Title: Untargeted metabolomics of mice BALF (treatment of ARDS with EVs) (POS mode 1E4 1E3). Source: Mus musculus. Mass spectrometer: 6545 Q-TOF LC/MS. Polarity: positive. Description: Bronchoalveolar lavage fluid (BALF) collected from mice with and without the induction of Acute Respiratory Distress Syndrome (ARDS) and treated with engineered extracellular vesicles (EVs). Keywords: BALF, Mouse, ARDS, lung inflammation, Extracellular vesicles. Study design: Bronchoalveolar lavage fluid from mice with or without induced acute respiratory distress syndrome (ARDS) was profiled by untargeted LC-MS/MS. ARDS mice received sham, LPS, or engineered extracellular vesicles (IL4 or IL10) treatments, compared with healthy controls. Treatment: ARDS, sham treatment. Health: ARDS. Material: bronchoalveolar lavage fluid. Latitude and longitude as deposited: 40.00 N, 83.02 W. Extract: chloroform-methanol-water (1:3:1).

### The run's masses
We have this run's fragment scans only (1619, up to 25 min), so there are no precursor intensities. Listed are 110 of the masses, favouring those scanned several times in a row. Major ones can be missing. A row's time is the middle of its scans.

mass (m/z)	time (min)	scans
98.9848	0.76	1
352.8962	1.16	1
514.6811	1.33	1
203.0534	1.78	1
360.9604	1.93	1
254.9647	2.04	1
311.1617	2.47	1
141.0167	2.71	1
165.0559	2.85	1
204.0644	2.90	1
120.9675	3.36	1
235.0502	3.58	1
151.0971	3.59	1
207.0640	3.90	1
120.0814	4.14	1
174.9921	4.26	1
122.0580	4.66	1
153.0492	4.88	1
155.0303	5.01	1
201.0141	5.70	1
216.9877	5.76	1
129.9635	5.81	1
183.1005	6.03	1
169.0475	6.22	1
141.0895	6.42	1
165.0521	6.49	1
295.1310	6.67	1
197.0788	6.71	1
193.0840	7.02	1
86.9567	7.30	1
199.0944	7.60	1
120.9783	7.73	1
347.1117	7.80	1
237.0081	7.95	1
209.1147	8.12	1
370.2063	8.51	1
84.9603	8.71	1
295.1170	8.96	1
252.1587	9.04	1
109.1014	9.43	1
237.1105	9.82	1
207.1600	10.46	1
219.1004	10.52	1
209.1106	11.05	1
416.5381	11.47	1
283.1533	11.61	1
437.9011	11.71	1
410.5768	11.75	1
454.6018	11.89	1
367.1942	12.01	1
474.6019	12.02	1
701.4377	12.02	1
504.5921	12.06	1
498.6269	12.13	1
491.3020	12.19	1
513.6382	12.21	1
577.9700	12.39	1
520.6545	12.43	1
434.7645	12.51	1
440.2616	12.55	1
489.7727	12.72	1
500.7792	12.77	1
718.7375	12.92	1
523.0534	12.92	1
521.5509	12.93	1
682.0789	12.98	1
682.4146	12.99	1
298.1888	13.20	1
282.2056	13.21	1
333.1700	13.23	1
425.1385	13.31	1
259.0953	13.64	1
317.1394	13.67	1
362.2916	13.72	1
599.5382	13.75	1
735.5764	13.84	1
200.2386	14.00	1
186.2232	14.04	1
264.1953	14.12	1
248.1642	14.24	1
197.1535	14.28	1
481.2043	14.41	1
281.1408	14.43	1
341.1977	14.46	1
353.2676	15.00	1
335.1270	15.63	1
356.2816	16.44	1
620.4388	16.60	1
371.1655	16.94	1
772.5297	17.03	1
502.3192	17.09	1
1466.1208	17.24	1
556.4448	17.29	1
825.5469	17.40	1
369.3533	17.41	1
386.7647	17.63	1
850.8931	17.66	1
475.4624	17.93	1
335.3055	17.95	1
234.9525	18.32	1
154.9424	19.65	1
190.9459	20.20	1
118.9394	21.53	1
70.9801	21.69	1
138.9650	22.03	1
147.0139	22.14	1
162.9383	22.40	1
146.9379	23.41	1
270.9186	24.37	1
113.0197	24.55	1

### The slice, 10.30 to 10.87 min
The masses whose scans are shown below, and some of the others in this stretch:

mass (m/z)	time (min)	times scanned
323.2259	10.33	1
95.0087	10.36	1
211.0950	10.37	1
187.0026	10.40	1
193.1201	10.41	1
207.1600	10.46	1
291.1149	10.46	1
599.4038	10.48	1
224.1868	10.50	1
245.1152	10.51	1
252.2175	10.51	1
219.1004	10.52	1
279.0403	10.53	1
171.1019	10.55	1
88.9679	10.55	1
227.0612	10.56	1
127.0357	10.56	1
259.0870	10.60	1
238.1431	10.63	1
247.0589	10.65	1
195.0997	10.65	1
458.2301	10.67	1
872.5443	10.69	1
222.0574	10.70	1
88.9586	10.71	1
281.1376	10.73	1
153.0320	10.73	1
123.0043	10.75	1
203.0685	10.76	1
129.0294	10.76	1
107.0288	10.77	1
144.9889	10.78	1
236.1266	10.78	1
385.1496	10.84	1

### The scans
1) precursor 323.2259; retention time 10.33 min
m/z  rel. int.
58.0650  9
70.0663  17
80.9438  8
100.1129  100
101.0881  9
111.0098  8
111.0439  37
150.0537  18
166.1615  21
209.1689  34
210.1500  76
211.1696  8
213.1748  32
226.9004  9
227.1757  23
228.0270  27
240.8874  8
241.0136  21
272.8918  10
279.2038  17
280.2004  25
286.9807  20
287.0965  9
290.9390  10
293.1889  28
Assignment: Formula: undetermined. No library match.

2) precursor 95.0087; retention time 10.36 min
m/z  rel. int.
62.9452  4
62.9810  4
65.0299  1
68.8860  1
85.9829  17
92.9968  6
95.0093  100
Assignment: Likely inorganic or metal-containing ion. Confidence 0.65.

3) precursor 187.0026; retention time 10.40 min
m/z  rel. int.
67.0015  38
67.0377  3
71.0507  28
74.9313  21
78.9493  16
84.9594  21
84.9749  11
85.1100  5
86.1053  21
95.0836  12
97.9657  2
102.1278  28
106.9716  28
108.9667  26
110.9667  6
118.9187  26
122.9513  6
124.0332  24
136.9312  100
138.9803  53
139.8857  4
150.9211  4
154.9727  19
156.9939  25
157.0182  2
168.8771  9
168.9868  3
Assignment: Likely inorganic or metal-containing ion. Confidence 0.65.

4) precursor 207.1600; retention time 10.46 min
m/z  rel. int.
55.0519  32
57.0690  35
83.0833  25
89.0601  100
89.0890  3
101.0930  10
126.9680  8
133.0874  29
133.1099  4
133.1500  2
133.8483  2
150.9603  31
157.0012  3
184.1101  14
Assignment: Ion formula C10H23O4+; adduct and structure open. A better scan would help confirm this.

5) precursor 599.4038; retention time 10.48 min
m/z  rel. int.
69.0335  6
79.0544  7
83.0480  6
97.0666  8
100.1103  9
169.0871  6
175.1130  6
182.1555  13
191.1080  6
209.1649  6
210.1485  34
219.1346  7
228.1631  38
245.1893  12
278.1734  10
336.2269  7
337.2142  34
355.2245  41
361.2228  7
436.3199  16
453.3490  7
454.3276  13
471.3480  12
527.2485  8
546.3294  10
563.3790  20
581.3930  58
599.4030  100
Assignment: Likely formula C30H54N4O8 ([M+H]+, ion C30H55N4O8+). Confidence 0.92.
Structure candidates for C30H54N4O8 [M+H]+, most likely first: O=C(O)CCCCC(=O)NCCCCCCNC(=O)CCCCC(=O)NCCCCCCNC(=O)CCCCC(=O)O (in silico), p=0.10 | none of these, p=0.90
Peaks: 69.0335 = C4H5O+ | 79.0544 = C6H7+ | 169.0871 = C9H13O3+ | 175.1130 = C12H15O+ | 182.1555 = C11H20NO+ | 191.1080 = C12H15O2+ | 209.1649 = C12H21N2O+ | 219.1346 = C9H19N2O4+ | 228.1631 = C15H20N2+• | 245.1893 = C15H23N3+• | 337.2142 = C18H29N2O4+ | 355.2245 = C18H31N2O5+ | 361.2228 = C18H33O7+ | 453.3490 = C29H45N2O2+ | 454.3276 = C24H44N3O5+ | 471.3480 = C28H45N3O3+• | 581.3930 = C30H53N4O7+ loss of H2O | 599.4030 = C30H55N4O8+ (precursor)

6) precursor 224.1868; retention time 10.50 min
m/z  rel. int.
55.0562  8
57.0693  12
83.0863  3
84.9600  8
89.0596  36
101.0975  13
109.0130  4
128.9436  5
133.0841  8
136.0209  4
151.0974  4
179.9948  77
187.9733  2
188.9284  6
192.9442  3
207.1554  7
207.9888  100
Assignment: Ion formula C10H26NO4+; adduct and structure open. A better scan would help confirm this. Some main peaks are unassigned, so the spectrum may be mixed.

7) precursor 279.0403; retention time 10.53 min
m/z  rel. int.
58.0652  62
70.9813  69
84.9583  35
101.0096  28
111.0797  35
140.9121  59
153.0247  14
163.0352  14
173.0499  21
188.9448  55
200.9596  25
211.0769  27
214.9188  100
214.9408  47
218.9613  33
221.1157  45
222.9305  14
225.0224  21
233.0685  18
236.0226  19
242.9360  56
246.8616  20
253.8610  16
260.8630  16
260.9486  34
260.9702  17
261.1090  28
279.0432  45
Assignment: Likely inorganic or metal-containing ion. Confidence 0.65.

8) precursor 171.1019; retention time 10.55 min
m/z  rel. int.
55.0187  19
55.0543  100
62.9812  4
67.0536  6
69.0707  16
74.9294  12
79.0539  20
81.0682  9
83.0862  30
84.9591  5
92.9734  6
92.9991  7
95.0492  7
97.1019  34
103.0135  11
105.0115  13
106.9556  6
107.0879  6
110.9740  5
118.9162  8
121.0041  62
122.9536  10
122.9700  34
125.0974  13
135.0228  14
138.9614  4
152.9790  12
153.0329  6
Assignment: Ion formula C9H15O3+; adduct and structure open. Confidence 0.99.
Structure candidates for C9H14O3 [M+H]+, most likely first: 3,3,4,4-tetramethyloxane-2,6-dione, CC1(C)CC(=O)OC(=O)C1(C)C, p=0.05 | 3-methyl-3-propyloxane-2,6-dione, CCCC1(C)CCC(=O)OC1=O, p=0.05 | 3-(2-methylpropyl)oxane-2,6-dione, CC(C)CC1CCC(=O)OC1=O, p=0.05 | 3-butyloxane-2,6-dione, CCCCC1CCC(=O)OC1=O, p=0.03 | 3,3-diethyloxane-2,6-dione, CCC1(CC)CCC(=O)OC1=O, p=0.03 | none of these, p=0.79
Peaks: 55.0187 = C3H3O+ | 55.0543 = C4H7+ | 67.0536 = C5H7+ | 69.0707 = C5H9+ | 79.0539 = C6H7+ loss of C3H8O3 | 83.0862 = C6H11+ loss of C3H4O3 | 95.0492 = C6H7O+ loss of C3H8O2 | 97.1019 = C7H13+ loss of C2H2O3 | 125.0974 = C8H13O+ loss of CH2O2

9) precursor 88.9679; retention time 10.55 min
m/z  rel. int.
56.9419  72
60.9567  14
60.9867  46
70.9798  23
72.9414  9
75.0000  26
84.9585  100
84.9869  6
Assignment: Likely inorganic or metal-containing ion. Confidence 0.65.

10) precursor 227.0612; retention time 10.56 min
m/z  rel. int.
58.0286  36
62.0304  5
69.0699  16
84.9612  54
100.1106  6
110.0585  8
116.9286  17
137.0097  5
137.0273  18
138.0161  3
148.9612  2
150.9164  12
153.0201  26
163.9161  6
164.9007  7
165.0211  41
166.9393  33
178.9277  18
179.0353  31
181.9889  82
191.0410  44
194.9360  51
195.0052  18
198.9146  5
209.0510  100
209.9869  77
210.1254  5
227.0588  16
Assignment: Ion formula probably C8H11N4O2S+. A better scan would help confirm this. Some main peaks are unassigned, so the spectrum may be mixed.

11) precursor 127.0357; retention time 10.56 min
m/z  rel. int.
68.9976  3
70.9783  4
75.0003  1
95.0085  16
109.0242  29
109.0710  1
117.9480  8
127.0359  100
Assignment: Likely magnesium adduct ion: MgC3H7N2O2+. A better scan would help confirm this. Confidence 0.69.

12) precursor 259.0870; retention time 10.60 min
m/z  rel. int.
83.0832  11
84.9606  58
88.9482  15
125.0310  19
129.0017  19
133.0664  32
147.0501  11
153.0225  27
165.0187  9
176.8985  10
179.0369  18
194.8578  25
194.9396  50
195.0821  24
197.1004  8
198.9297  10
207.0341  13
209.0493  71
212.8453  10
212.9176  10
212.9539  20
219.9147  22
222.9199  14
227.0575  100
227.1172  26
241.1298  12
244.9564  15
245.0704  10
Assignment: Likely metal adduct ion. A better scan would help confirm this. Confidence 0.76.

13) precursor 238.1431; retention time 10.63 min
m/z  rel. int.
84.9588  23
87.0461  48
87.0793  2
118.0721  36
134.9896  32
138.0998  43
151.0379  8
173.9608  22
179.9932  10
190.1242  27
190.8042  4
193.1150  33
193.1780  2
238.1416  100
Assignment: Ion formula C11H21NNaO3+; adduct and structure open. Another ion of the same compound would help confirm this. Some main peaks are unassigned, so the spectrum may be mixed.

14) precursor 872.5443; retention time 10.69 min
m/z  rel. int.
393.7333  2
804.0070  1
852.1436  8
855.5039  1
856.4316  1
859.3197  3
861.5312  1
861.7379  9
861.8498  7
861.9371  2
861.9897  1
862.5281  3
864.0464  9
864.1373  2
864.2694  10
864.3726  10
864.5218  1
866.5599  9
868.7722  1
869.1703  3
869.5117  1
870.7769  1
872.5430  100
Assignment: Ion formula probably C38H82NO20+. A better scan would help confirm this.

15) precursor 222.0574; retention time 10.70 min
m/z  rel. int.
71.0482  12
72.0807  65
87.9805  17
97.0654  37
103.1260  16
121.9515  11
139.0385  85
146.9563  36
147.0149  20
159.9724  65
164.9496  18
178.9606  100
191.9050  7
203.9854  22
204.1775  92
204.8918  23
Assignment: Formula: undetermined. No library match.

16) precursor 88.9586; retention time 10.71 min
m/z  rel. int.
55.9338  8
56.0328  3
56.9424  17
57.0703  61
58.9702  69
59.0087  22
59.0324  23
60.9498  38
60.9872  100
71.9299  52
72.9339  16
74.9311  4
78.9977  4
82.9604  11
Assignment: Likely inorganic or metal-containing ion. Confidence 0.80.

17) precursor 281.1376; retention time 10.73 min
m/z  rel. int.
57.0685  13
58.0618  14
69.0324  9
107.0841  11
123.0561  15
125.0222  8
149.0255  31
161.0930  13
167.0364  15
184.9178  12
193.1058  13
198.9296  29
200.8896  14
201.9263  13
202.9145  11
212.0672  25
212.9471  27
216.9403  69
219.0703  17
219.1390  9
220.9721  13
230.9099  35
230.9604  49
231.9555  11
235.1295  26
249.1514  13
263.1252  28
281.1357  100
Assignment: Mass differences fit H2O to 263.1252. Formula: undetermined. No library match.

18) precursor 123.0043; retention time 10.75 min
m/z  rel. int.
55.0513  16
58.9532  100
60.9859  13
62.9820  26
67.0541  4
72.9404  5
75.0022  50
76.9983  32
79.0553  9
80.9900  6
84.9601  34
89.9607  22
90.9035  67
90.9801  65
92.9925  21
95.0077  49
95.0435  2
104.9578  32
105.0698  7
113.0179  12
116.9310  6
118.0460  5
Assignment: Likely inorganic or metal-containing ion. A better scan would help confirm this. Confidence 0.78.

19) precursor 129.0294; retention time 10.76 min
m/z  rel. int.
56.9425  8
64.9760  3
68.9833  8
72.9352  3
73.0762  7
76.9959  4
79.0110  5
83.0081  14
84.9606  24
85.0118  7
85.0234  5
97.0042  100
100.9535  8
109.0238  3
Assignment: Likely inorganic or metal-containing ion. A better scan would help confirm this. Confidence 0.74.

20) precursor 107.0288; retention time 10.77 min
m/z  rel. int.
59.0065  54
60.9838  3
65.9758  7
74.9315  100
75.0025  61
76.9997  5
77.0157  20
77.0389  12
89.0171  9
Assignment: Mass differences fit CH4O to 75.0025. Formula: undetermined. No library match.

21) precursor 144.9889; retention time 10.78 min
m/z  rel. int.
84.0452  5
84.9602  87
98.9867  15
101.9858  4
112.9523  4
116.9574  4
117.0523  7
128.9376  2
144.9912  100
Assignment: Likely inorganic or metal-containing ion. Confidence 0.80.

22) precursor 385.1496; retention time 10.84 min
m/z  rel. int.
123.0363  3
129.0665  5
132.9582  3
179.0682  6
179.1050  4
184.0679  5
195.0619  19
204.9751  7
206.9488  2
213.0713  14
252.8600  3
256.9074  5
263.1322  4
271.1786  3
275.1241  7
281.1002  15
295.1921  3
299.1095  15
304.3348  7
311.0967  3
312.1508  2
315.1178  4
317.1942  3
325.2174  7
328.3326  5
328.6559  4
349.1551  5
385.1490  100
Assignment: Ion formula probably C16H26NaO9+.

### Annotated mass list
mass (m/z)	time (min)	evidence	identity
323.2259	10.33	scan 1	unassigned
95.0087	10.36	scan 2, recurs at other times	probably an inorganic or metal-containing ion (perhaps background, or a peak's tail)
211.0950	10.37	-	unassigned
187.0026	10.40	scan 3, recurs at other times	probably an inorganic or metal-containing ion (perhaps background, or a peak's tail)
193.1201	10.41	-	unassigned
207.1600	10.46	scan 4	probably C10H23O4+
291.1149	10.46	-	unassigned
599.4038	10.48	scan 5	probably C30H54N4O8 [M+H]+
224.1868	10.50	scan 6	probably C10H26NO4+ (the spectrum may be mixed)
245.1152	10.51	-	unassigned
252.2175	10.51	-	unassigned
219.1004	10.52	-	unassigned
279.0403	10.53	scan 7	probably an inorganic or metal-containing ion
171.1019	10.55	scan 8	C9H15O3+
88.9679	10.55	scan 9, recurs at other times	probably an inorganic or metal-containing ion (perhaps background, or a peak's tail)
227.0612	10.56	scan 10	tentatively C8H11N4O2S+ (the spectrum may be mixed)
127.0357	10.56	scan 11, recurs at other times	probably a magnesium adduct ion (perhaps background, or a peak's tail)
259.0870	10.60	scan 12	probably a metal adduct ion
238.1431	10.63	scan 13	probably C11H21NNaO3+ (the spectrum may be mixed)
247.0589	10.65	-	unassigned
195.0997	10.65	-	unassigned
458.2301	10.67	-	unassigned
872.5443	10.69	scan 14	tentatively C38H82NO20+
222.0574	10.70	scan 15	unassigned
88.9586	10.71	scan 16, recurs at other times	probably an inorganic or metal-containing ion (perhaps background, or a peak's tail)
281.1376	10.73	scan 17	unassigned
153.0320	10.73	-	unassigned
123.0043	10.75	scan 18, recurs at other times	probably an inorganic or metal-containing ion (perhaps background, or a peak's tail)
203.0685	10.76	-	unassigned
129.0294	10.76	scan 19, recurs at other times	probably an inorganic or metal-containing ion (perhaps background, or a peak's tail)
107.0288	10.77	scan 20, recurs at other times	unassigned (perhaps background, or a peak's tail)
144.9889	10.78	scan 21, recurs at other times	probably an inorganic or metal-containing ion (perhaps background, or a peak's tail)
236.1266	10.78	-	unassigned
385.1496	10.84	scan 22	tentatively C16H26NaO9+